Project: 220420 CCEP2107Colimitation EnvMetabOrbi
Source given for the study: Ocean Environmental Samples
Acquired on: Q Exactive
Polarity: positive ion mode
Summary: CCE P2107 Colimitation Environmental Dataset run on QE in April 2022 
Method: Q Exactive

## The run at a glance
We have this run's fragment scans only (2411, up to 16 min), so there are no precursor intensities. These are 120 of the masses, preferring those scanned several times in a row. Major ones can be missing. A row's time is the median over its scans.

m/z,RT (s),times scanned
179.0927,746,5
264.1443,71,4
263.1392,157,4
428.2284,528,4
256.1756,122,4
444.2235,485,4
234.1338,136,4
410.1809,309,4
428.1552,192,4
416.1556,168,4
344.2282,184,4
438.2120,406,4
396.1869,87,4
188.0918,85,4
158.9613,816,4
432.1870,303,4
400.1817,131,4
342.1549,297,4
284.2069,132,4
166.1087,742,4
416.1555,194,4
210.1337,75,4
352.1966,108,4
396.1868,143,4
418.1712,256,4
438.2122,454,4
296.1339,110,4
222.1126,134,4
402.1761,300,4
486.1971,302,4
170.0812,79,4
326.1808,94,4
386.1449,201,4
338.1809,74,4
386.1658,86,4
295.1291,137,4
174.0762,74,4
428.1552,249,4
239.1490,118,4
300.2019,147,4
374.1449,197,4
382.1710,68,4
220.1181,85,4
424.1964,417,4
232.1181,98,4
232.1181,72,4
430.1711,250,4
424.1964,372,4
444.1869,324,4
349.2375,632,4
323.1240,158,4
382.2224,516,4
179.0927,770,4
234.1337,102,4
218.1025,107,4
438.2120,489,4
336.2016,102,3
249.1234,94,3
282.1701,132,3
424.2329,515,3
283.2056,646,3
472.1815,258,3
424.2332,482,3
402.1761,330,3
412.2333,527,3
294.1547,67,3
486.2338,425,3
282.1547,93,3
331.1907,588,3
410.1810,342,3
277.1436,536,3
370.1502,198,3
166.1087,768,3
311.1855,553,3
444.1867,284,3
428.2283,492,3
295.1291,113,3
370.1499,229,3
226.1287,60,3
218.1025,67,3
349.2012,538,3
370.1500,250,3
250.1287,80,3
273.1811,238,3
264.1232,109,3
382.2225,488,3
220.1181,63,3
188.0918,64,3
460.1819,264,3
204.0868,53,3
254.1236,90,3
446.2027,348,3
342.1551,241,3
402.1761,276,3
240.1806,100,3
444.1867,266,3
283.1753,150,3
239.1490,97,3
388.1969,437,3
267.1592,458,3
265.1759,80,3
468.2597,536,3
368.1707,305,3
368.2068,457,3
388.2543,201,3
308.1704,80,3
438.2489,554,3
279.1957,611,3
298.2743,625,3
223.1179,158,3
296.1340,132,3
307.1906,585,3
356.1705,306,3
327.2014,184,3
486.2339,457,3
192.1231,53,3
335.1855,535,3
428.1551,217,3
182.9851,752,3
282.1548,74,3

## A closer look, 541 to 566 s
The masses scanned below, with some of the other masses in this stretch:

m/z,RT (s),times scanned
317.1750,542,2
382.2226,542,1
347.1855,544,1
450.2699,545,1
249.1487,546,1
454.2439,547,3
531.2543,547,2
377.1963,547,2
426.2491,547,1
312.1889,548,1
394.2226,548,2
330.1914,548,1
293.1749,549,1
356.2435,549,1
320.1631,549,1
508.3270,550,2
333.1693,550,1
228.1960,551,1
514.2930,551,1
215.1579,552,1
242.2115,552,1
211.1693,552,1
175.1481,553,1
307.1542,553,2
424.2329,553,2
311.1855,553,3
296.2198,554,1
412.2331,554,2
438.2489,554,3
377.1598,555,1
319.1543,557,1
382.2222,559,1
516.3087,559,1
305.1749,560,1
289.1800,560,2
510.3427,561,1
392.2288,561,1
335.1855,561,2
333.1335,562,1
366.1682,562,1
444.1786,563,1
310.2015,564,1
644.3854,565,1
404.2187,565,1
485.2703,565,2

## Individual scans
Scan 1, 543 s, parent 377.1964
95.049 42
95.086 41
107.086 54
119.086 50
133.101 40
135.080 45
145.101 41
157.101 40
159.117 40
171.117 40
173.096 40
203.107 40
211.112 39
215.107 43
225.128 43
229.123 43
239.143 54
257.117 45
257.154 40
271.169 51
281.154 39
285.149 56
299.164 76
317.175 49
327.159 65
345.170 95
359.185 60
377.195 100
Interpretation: Ion formula C21H29O6+; adduct and structure open. Class: Prenol lipids.
Peak formulas, by exact mass:
m/z 95.049 C6H7O+
m/z 95.086 C7H11+
m/z 107.086 C8H11+
m/z 119.086 C9H11+
m/z 133.101 C10H13+
m/z 135.080 C9H11O+
m/z 145.101 C11H13+
m/z 157.101 C12H13+
m/z 159.117 C12H15+
m/z 171.117 C13H15+
m/z 173.096 C12H13O+
m/z 203.107 C13H15O2+
m/z 211.112 C15H15O+
m/z 215.107 C14H15O2+
m/z 225.128 C16H17O+
m/z 229.123 C15H17O2+
m/z 239.143 C17H19O+
m/z 257.117 C16H17O3+
m/z 257.154 C17H21O2+
m/z 271.169 C18H23O2+
m/z 281.154 C19H21O2+
m/z 285.149 C18H21O3+ (loss of C3H8O3)
m/z 299.164 C19H23O3+ (loss of C2H6O3)
m/z 317.175 C19H25O4+ (loss of C2H4O2)
m/z 327.159 C20H23O4+
m/z 345.170 C20H25O5+ (loss of CH4O)
m/z 359.185 C21H27O5+ (loss of H2O)
m/z 377.195 C21H29O6+ (precursor)

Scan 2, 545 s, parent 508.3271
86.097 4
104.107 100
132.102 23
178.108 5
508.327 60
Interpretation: [M+H]+ of C28H45NO7; probably CCC=CCC=CCC=CCC=CCC=CCC(=O)OCC(O)COC(OCC[N+](C)(C)C)C(=O)[O-] or a near isomer.
Peak formulas, by exact mass:
m/z 86.097 C5H12N+
m/z 104.107 C5H14NO+
m/z 132.102 C6H14NO2+
m/z 178.108 C7H16NO4+
m/z 508.327 C28H46NO7+ (precursor)

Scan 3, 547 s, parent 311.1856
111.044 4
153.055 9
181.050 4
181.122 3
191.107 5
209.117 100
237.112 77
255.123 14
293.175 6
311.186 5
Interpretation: Best ion formula, uncertain: C17H27O5+.
Peak formulas, by exact mass:
m/z 111.044 C6H7O2+
m/z 153.055 C8H9O3+
m/z 181.050 C9H9O4+
m/z 191.107 C12H15O2+
m/z 209.117 C12H17O3+
m/z 237.112 C13H17O4+ (loss of C4H10O)
m/z 255.123 C13H19O5+ (loss of C4H8)
m/z 293.175 C17H25O4+ (loss of H2O)
m/z 311.186 C17H27O5+ (precursor)

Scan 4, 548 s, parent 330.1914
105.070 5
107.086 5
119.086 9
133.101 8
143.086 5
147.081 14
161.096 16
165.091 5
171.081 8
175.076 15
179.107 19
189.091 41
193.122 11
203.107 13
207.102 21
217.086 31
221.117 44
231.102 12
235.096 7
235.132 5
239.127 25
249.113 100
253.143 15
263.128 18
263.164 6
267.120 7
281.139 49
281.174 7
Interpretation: C16H28NO6+; most likely C16H24O6 as [M+NH4]+. No structure assigned.
Peak formulas, by exact mass:
m/z 105.070 C8H9+
m/z 107.086 C8H11+
m/z 119.086 C9H11+
m/z 133.101 C10H13+
m/z 143.086 C11H11+
m/z 147.081 C10H11O+
m/z 161.096 C11H13O+
m/z 165.091 C10H13O2+
m/z 171.081 C12H11O+
m/z 175.076 C11H11O2+
m/z 179.107 C11H15O2+
m/z 193.122 C12H17O2+
m/z 203.107 C13H15O2+
m/z 217.086 C13H13O3+
m/z 221.117 C13H17O3+
m/z 231.102 C14H15O3+
m/z 235.096 C13H15O4+
m/z 235.132 C14H19O3+
m/z 239.127 C13H19O4+ (loss of C3H9NO2)
m/z 249.113 C14H17O4+
m/z 253.143 C14H21O4+ (loss of C2H7NO2)
m/z 263.128 C15H19O4+
m/z 281.139 C15H21O5+

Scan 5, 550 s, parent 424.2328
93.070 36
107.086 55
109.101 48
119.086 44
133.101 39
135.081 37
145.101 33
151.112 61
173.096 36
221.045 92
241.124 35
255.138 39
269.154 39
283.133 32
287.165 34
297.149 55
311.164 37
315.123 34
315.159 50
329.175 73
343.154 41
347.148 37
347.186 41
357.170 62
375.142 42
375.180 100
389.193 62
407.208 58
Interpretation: C22H34NO7+; most likely C22H30O7 as [M+NH4]+. No structure assigned.
Peak formulas, by exact mass:
m/z 93.070 C7H9+
m/z 107.086 C8H11+
m/z 109.101 C8H13+
m/z 119.086 C9H11+
m/z 133.101 C10H13+
m/z 135.081 C9H11O+
m/z 145.101 C11H13+
m/z 151.112 C10H15O+
m/z 173.096 C12H13O+
m/z 221.045 C11H9O5+
m/z 287.165 C18H23O3+
m/z 297.149 C19H21O3+
m/z 311.164 C20H23O3+
m/z 315.159 C19H23O4+
m/z 329.175 C20H25O4+
m/z 343.154 C20H23O5+
m/z 347.148 C19H23O6+
m/z 347.186 C20H27O5+ (loss of C2H7NO2)
m/z 357.170 C21H25O5+
m/z 375.180 C21H27O6+
m/z 407.208 C22H31O7+ (loss of NH3)

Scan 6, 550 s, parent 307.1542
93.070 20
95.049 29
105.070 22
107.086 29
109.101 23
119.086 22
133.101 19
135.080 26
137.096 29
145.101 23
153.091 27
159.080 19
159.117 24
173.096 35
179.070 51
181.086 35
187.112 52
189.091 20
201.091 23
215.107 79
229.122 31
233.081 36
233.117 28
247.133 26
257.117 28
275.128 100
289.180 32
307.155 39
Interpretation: Ion formula C17H23O5+; adduct and structure open.
Peak formulas, by exact mass:
m/z 93.070 C7H9+
m/z 95.049 C6H7O+
m/z 105.070 C8H9+
m/z 107.086 C8H11+
m/z 109.101 C8H13+
m/z 119.086 C9H11+
m/z 133.101 C10H13+
m/z 135.080 C9H11O+
m/z 137.096 C9H13O+
m/z 145.101 C11H13+
m/z 153.091 C9H13O2+
m/z 159.080 C11H11O+
m/z 159.117 C12H15+
m/z 173.096 C12H13O+
m/z 179.070 C10H11O3+
m/z 181.086 C10H13O3+
m/z 187.112 C13H15O+
m/z 189.091 C12H13O2+
m/z 201.091 C13H13O2+
m/z 215.107 C14H15O2+ (loss of C3H8O3)
m/z 229.122 C15H17O2+ (loss of C2H6O3)
m/z 233.081 C13H13O4+ (loss of C4H10O)
m/z 233.117 C14H17O3+ (loss of C3H6O2)
m/z 247.133 C15H19O3+ (loss of C2H4O2)
m/z 257.117 C16H17O3+
m/z 275.128 C16H19O4+ (loss of CH4O)
m/z 307.155 C17H23O5+ (precursor)

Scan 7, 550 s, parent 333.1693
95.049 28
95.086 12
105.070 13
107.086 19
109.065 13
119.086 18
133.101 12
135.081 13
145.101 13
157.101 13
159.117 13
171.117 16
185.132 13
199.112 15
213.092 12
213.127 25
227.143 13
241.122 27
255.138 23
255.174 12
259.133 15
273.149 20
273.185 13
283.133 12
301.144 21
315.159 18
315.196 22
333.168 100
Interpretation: Ion formula C19H25O5+; adduct and structure open.
Peak formulas, by exact mass:
m/z 95.049 C6H7O+
m/z 95.086 C7H11+
m/z 105.070 C8H9+
m/z 107.086 C8H11+
m/z 109.065 C7H9O+
m/z 119.086 C9H11+
m/z 133.101 C10H13+
m/z 135.081 C9H11O+
m/z 145.101 C11H13+
m/z 157.101 C12H13+
m/z 159.117 C12H15+
m/z 171.117 C13H15+
m/z 185.132 C14H17+
m/z 199.112 C14H15O+
m/z 213.092 C14H13O2+
m/z 213.127 C15H17O+
m/z 227.143 C16H19O+
m/z 241.122 C16H17O2+ (loss of C3H8O3)
m/z 255.138 C17H19O2+ (loss of C2H6O3)
m/z 255.174 C18H23O+ (loss of CH2O4)
m/z 259.133 C16H19O3+ (loss of C3H6O2)
m/z 273.149 C17H21O3+ (loss of C2H4O2)
m/z 283.133 C18H19O3+
m/z 301.144 C18H21O4+ (loss of CH4O)
m/z 315.159 C19H23O4+ (loss of H2O)
m/z 333.168 C19H25O5+ (precursor)

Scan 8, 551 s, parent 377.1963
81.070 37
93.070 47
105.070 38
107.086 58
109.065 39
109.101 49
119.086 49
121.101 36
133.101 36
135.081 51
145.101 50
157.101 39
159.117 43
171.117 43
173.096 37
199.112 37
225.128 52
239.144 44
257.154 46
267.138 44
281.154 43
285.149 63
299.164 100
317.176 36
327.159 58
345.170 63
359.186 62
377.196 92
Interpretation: Ion formula C21H29O6+; adduct and structure open.
Peak formulas, by exact mass:
m/z 81.070 C6H9+
m/z 93.070 C7H9+
m/z 105.070 C8H9+
m/z 107.086 C8H11+
m/z 109.065 C7H9O+
m/z 109.101 C8H13+
m/z 119.086 C9H11+
m/z 121.101 C9H13+
m/z 133.101 C10H13+
m/z 135.081 C9H11O+
m/z 145.101 C11H13+
m/z 157.101 C12H13+
m/z 159.117 C12H15+
m/z 171.117 C13H15+
m/z 173.096 C12H13O+
m/z 199.112 C14H15O+
m/z 225.128 C16H17O+
m/z 239.144 C17H19O+
m/z 257.154 C17H21O2+
m/z 267.138 C18H19O2+
m/z 281.154 C19H21O2+
m/z 285.149 C18H21O3+ (loss of C3H8O3)
m/z 299.164 C19H23O3+ (loss of C2H6O3)
m/z 317.176 C19H25O4+ (loss of C2H4O2)
m/z 327.159 C20H23O4+
m/z 345.170 C20H25O5+ (loss of CH4O)
m/z 359.186 C21H27O5+ (loss of H2O)
m/z 377.196 C21H29O6+ (precursor)

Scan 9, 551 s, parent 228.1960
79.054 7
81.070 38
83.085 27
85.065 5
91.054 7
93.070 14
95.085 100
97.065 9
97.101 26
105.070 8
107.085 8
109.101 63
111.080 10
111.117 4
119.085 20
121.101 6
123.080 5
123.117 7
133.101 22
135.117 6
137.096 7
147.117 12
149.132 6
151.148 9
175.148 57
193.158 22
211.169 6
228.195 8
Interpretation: Ion formula C13H26NO2+; adduct and structure open. Class: Fatty Acyls.
Peak formulas, by exact mass:
m/z 79.054 C6H7+
m/z 81.070 C6H9+
m/z 83.085 C6H11+
m/z 85.065 C5H9O+
m/z 91.054 C7H7+
m/z 93.070 C7H9+
m/z 95.085 C7H11+
m/z 97.065 C6H9O+
m/z 97.101 C7H13+
m/z 105.070 C8H9+
m/z 107.085 C8H11+
m/z 109.101 C8H13+
m/z 111.080 C7H11O+
m/z 111.117 C8H15+
m/z 119.085 C9H11+
m/z 121.101 C9H13+
m/z 123.080 C8H11O+
m/z 123.117 C9H15+
m/z 133.101 C10H13+
m/z 135.117 C10H15+
m/z 147.117 C11H15+
m/z 149.132 C11H17+
m/z 151.148 C11H19+ (loss of C2H7NO2)
m/z 175.148 C13H19+ (loss of 2 H2O + NH3)
m/z 193.158 C13H21O+ (loss of H2O + NH3)
m/z 211.169 C13H23O2+ (loss of NH3)
m/z 228.195 C13H26NO2+ (precursor)

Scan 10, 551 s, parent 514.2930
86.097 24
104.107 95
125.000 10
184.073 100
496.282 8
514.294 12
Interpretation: Level 3: LPC 18:5 | C26H44NO7P | [M+H]+.
Peak formulas, by exact mass:
m/z 86.097 C5H12N+
m/z 104.107 C5H14NO+
m/z 125.000 C2H6O4P+
m/z 184.073 C5H15NO4P+
m/z 496.282 C26H43NO6P+ (loss of H2O)
m/z 514.294 C26H45NO7P+ (precursor)

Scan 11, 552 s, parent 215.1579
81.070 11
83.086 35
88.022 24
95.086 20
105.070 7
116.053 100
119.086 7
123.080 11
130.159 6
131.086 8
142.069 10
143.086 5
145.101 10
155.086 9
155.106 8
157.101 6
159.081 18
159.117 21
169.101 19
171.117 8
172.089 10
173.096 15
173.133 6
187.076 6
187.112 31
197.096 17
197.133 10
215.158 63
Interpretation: C11H23N2S+; most likely C11H22N2S as [M+H]+. No structure assigned.
Peak formulas, by exact mass:
m/z 81.070 C6H9+
m/z 83.086 C6H11+
m/z 88.022 C3H6NS+
m/z 95.086 C7H11+
m/z 105.070 C8H9+
m/z 116.053 C5H10NS+ (loss of C6H13N)
m/z 130.159 C8H20N+ (loss of C3H3NS)
m/z 142.069 C7H12NS+ (loss of C4H11N)
m/z 215.158 C11H23N2S+ (precursor)

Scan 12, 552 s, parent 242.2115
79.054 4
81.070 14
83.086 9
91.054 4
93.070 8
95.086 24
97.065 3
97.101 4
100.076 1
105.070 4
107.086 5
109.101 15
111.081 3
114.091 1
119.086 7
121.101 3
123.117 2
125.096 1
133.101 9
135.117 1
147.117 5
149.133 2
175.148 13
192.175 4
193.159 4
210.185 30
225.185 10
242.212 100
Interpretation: Ion formula C14H28NO2+; adduct and structure open.
Peak formulas, by exact mass:
m/z 79.054 C6H7+
m/z 81.070 C6H9+
m/z 83.086 C6H11+
m/z 91.054 C7H7+
m/z 93.070 C7H9+
m/z 95.086 C7H11+
m/z 97.065 C6H9O+
m/z 97.101 C7H13+
m/z 100.076 C5H10NO+
m/z 105.070 C8H9+
m/z 107.086 C8H11+
m/z 109.101 C8H13+
m/z 111.081 C7H11O+
m/z 114.091 C6H12NO+
m/z 119.086 C9H11+
m/z 121.101 C9H13+
m/z 123.117 C9H15+
m/z 125.096 C8H13O+
m/z 133.101 C10H13+
m/z 147.117 C11H15+
m/z 149.133 C11H17+
m/z 175.148 C13H19+
m/z 192.175 C13H22N+
m/z 193.159 C13H21O+
m/z 210.185 C13H24NO+ (loss of CH4O)
m/z 225.185 C14H25O2+ (loss of NH3)
m/z 242.212 C14H28NO2+ (precursor)

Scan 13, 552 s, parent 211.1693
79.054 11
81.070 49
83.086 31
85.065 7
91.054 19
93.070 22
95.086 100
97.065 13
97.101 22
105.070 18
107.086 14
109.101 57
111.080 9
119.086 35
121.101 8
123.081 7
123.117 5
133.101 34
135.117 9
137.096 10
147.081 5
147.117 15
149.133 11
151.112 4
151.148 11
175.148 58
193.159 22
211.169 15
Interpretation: Level 3: related to the [M+H-H2O]+ ion of 3-hydroxylauric acid, CCCCCCCCCC(O)CC(=O)O, with +C (+12.0000 Da). Ion formula C13H23O2+. The link is tentative.
Peak formulas, by exact mass:
m/z 79.054 C6H7+
m/z 81.070 C6H9+
m/z 83.086 C6H11+
m/z 85.065 C5H9O+
m/z 91.054 C7H7+
m/z 93.070 C7H9+
m/z 95.086 C7H11+
m/z 97.065 C6H9O+
m/z 97.101 C7H13+
m/z 105.070 C8H9+
m/z 107.086 C8H11+
m/z 109.101 C8H13+
m/z 111.080 C7H11O+
m/z 121.101 C9H13+ (loss of C4H10O2)
m/z 123.081 C8H11O+ (loss of C5H12O)
m/z 123.117 C9H15+ (loss of C4H8O2)
m/z 133.101 C10H13+
m/z 135.117 C10H15+ (loss of C3H8O2)
m/z 137.096 C9H13O+ (loss of C4H10O)
m/z 147.117 C11H15+
m/z 149.133 C11H17+ (loss of C2H6O2)
m/z 151.112 C10H15O+ (loss of C3H8O)
m/z 151.148 C11H19+ (loss of C2H4O2)
m/z 175.148 C13H19+ (loss of 2 H2O)
m/z 193.159 C13H21O+ (loss of H2O)
m/z 211.169 C13H23O2+ (precursor)

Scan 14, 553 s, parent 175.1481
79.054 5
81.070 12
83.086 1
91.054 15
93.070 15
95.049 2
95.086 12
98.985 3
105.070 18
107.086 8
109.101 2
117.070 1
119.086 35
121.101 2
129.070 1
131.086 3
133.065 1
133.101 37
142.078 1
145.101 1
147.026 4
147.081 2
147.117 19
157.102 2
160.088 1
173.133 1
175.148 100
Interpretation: Ion formula C13H19+; adduct and structure open.
Candidates for C13H20O [M+H-H2O]+, with the chance of each:
2,5,5-trimethyl-1,3,6,7-tetrahydronaphthalen-2-ol, CC1(O)CC=C2C(=CCCC2(C)C)C1, p=12%
CC1=CC2=CC(O)CC(C)(C)C2CC1 (in silico), p=3%
other, p=85%
Peak formulas, by exact mass:
m/z 79.054 C6H7+ (loss of C7H12)
m/z 81.070 C6H9+ (loss of C7H10)
m/z 91.054 C7H7+ (loss of C6H12)
m/z 93.070 C7H9+ (loss of C6H10)
m/z 95.086 C7H11+ (loss of C6H8)
m/z 105.070 C8H9+ (loss of C5H10)
m/z 107.086 C8H11+ (loss of C5H8)
m/z 109.101 C8H13+ (loss of C5H6)
m/z 119.086 C9H11+ (loss of C4H8)
m/z 121.101 C9H13+ (loss of C4H6)
m/z 131.086 C10H11+ (loss of C3H8)
m/z 133.101 C10H13+ (loss of C3H6)
m/z 147.117 C11H15+ (loss of C2H4)
m/z 175.148 C13H19+ (precursor)

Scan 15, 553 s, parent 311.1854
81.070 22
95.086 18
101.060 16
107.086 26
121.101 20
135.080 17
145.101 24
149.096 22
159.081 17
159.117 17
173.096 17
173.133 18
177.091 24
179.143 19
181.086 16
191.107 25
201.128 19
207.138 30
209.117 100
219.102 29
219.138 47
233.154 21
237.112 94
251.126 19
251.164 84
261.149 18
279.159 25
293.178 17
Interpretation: Ion formula C17H27O5+; adduct and structure open.
Peak formulas, by exact mass:
m/z 81.070 C6H9+
m/z 95.086 C7H11+
m/z 101.060 C5H9O2+
m/z 107.086 C8H11+
m/z 121.101 C9H13+
m/z 135.080 C9H11O+
m/z 145.101 C11H13+
m/z 149.096 C10H13O+
m/z 159.081 C11H11O+
m/z 159.117 C12H15+
m/z 173.133 C13H17+
m/z 177.091 C11H13O2+
m/z 179.143 C12H19O+
m/z 181.086 C10H13O3+
m/z 191.107 C12H15O2+
m/z 201.128 C14H17O+
m/z 207.138 C13H19O2+
m/z 209.117 C12H17O3+
m/z 219.138 C14H19O2+ (loss of C3H8O3)
m/z 233.154 C15H21O2+ (loss of C2H6O3)
m/z 237.112 C13H17O4+ (loss of C4H10O)
m/z 251.164 C15H23O3+ (loss of C2H4O2)
m/z 261.149 C16H21O3+
m/z 279.159 C16H23O4+ (loss of CH4O)

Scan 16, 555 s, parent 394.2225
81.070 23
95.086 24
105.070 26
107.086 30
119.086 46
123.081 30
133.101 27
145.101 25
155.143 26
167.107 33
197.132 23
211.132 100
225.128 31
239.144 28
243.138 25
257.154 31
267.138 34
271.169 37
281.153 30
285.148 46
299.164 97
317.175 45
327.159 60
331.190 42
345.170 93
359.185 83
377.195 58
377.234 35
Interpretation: C21H32NO6+; most likely C21H28O6 as [M+NH4]+. No structure assigned.
Peak formulas, by exact mass:
m/z 81.070 C6H9+
m/z 95.086 C7H11+
m/z 105.070 C8H9+
m/z 107.086 C8H11+
m/z 119.086 C9H11+
m/z 123.081 C8H11O+
m/z 133.101 C10H13+
m/z 145.101 C11H13+
m/z 155.143 C10H19O+
m/z 167.107 C10H15O2+
m/z 197.132 C15H17+
m/z 211.132 C12H19O3+
m/z 243.138 C16H19O2+
m/z 257.154 C17H21O2+
m/z 267.138 C18H19O2+
m/z 271.169 C18H23O2+
m/z 281.153 C19H21O2+
m/z 285.148 C18H21O3+
m/z 299.164 C19H23O3+
m/z 317.175 C19H25O4+ (loss of C2H7NO2)
m/z 327.159 C20H23O4+
m/z 331.190 C20H27O4+ (loss of CH5NO2)
m/z 345.170 C20H25O5+
m/z 359.185 C21H27O5+ (loss of H2O + NH3)
m/z 377.195 C21H29O6+ (loss of NH3)

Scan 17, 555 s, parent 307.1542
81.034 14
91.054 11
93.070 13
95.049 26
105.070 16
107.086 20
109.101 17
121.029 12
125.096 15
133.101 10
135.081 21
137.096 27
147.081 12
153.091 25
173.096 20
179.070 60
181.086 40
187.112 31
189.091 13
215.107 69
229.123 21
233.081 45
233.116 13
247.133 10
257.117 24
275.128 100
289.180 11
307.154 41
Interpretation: C17H23O5+; most likely C17H22O5 as [M+H]+. No structure assigned.
Peak formulas, by exact mass:
m/z 81.034 C5H5O+
m/z 91.054 C7H7+
m/z 93.070 C7H9+
m/z 95.049 C6H7O+
m/z 105.070 C8H9+
m/z 107.086 C8H11+
m/z 109.101 C8H13+
m/z 121.029 C7H5O2+
m/z 125.096 C8H13O+
m/z 133.101 C10H13+
m/z 135.081 C9H11O+
m/z 137.096 C9H13O+
m/z 147.081 C10H11O+
m/z 153.091 C9H13O2+
m/z 173.096 C12H13O+
m/z 179.070 C10H11O3+
m/z 181.086 C10H13O3+
m/z 187.112 C13H15O+
m/z 189.091 C12H13O2+
m/z 215.107 C14H15O2+ (loss of C3H8O3)
m/z 229.123 C15H17O2+ (loss of C2H6O3)
m/z 233.081 C13H13O4+ (loss of C4H10O)
m/z 247.133 C15H19O3+ (loss of C2H4O2)
m/z 257.117 C16H17O3+
m/z 275.128 C16H19O4+ (loss of CH4O)
m/z 307.154 C17H23O5+ (precursor)

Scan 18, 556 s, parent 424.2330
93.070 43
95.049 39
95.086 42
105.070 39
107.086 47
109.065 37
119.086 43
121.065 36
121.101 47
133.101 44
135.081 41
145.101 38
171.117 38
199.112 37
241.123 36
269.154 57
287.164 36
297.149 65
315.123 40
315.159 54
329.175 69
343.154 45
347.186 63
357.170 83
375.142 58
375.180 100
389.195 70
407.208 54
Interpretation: C22H34NO7+; most likely C22H30O7 as [M+NH4]+. No structure assigned.
Peak formulas, by exact mass:
m/z 93.070 C7H9+
m/z 95.049 C6H7O+
m/z 95.086 C7H11+
m/z 105.070 C8H9+
m/z 107.086 C8H11+
m/z 109.065 C7H9O+
m/z 119.086 C9H11+
m/z 121.065 C8H9O+
m/z 121.101 C9H13+
m/z 133.101 C10H13+
m/z 135.081 C9H11O+
m/z 145.101 C11H13+
m/z 171.117 C13H15+
m/z 199.112 C14H15O+
m/z 287.164 C18H23O3+
m/z 297.149 C19H21O3+
m/z 315.159 C19H23O4+
m/z 329.175 C20H25O4+
m/z 343.154 C20H23O5+
m/z 347.186 C20H27O5+ (loss of C2H7NO2)
m/z 357.170 C21H25O5+
m/z 375.180 C21H27O6+
m/z 389.195 C22H29O6+ (loss of H2O + NH3)
m/z 407.208 C22H31O7+ (loss of NH3)

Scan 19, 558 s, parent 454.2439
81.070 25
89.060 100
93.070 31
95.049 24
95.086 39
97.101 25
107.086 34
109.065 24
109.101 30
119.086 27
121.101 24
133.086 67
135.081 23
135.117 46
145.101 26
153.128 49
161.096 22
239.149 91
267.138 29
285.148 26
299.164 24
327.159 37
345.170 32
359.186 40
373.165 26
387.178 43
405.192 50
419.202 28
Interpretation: C23H36NO8+; most likely C23H32O8 as [M+NH4]+. No structure assigned.
Peak formulas, by exact mass:
m/z 81.070 C6H9+
m/z 89.060 C4H9O2+
m/z 93.070 C7H9+
m/z 95.049 C6H7O+
m/z 95.086 C7H11+
m/z 97.101 C7H13+
m/z 107.086 C8H11+
m/z 109.065 C7H9O+
m/z 109.101 C8H13+
m/z 119.086 C9H11+
m/z 121.101 C9H13+
m/z 133.086 C6H13O3+
m/z 135.081 C9H11O+
m/z 135.117 C10H15+
m/z 145.101 C11H13+
m/z 153.128 C10H17O+
m/z 161.096 C11H13O+
m/z 239.149 C10H23O6+
m/z 327.159 C20H23O4+
m/z 345.170 C20H25O5+
m/z 359.186 C21H27O5+
m/z 373.165 C21H25O6+
m/z 405.192 C22H29O7+

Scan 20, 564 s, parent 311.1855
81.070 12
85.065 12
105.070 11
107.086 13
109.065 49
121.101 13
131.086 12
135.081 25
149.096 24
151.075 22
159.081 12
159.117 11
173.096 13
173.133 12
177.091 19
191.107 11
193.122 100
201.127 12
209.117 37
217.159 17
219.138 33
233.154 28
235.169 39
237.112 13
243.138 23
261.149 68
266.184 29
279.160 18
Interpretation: Ion formula C17H27O5+; adduct and structure open.
Peak formulas, by exact mass:
m/z 81.070 C6H9+
m/z 85.065 C5H9O+
m/z 105.070 C8H9+
m/z 107.086 C8H11+
m/z 109.065 C7H9O+
m/z 121.101 C9H13+
m/z 131.086 C10H11+
m/z 135.081 C9H11O+
m/z 149.096 C10H13O+
m/z 151.075 C9H11O2+
m/z 159.081 C11H11O+
m/z 159.117 C12H15+
m/z 173.133 C13H17+
m/z 177.091 C11H13O2+
m/z 191.107 C12H15O2+
m/z 193.122 C12H17O2+
m/z 201.127 C14H17O+
m/z 209.117 C12H17O3+
m/z 217.159 C15H21O+ (loss of C2H6O4)
m/z 219.138 C14H19O2+ (loss of C3H8O3)
m/z 233.154 C15H21O2+ (loss of C2H6O3)
m/z 235.169 C15H23O2+ (loss of C2H4O3)
m/z 237.112 C13H17O4+ (loss of C4H10O)
m/z 243.138 C16H19O2+
m/z 261.149 C16H21O3+
m/z 279.160 C16H23O4+ (loss of CH4O)

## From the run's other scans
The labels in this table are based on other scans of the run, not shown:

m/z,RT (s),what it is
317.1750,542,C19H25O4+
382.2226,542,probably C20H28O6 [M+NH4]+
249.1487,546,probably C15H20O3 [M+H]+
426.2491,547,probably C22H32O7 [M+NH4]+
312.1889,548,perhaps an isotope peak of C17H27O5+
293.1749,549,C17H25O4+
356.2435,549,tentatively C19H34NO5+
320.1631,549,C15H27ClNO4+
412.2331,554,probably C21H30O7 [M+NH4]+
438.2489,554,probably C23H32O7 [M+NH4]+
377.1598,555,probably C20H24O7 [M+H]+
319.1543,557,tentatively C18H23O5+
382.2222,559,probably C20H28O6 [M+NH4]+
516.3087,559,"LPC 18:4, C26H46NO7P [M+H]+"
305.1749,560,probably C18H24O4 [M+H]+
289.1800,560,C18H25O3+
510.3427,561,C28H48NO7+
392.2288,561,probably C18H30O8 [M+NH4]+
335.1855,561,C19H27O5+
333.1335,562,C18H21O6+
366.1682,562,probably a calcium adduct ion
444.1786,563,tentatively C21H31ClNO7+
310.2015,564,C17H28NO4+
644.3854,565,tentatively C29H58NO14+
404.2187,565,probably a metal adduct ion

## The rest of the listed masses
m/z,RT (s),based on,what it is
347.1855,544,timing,probably [M+H-H2O]+ of the molecule that gives 382.2226 (C20H28O6)
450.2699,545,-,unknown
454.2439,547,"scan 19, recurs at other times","probably C23H32O8 [M+NH4]+ (perhaps background, or a peak's tail)"
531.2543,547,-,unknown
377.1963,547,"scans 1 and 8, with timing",probably [M+H]+ of the molecule that gives 394.2226 (C21H28O6)
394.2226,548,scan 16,probably C21H28O6 [M+NH4]+
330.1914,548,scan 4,probably C16H24O6 [M+NH4]+
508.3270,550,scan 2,"likely CCC=CCC=CCC=CCC=CCC=CCC(=O)OCC(O)COC(OCC[N+](C)(C)C)C(=O)[O-] or an isomer, C28H45NO7 [M+H]+"
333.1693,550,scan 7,C19H25O5+
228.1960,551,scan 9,C13H26NO2+
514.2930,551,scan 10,"LPC 18:5, C26H44NO7P [M+H]+"
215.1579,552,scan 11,probably C11H22N2S [M+H]+
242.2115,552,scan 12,C14H28NO2+
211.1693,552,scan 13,C13H23O2+
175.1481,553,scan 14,C13H19+
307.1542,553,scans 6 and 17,probably C17H22O5 [M+H]+
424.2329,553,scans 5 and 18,probably C22H30O7 [M+NH4]+
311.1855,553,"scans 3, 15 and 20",tentatively C17H27O5+
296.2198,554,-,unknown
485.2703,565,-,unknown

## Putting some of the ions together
- At 542 s, 2 masses probably come from one molecule, C20H28O6: 382.2226 [M+NH4]+ and 347.1855 [M+H-H2O]+.
- At 548 s, 2 masses probably come from one molecule, C21H28O6: 394.2226 [M+NH4]+ and 377.1963 [M+H]+.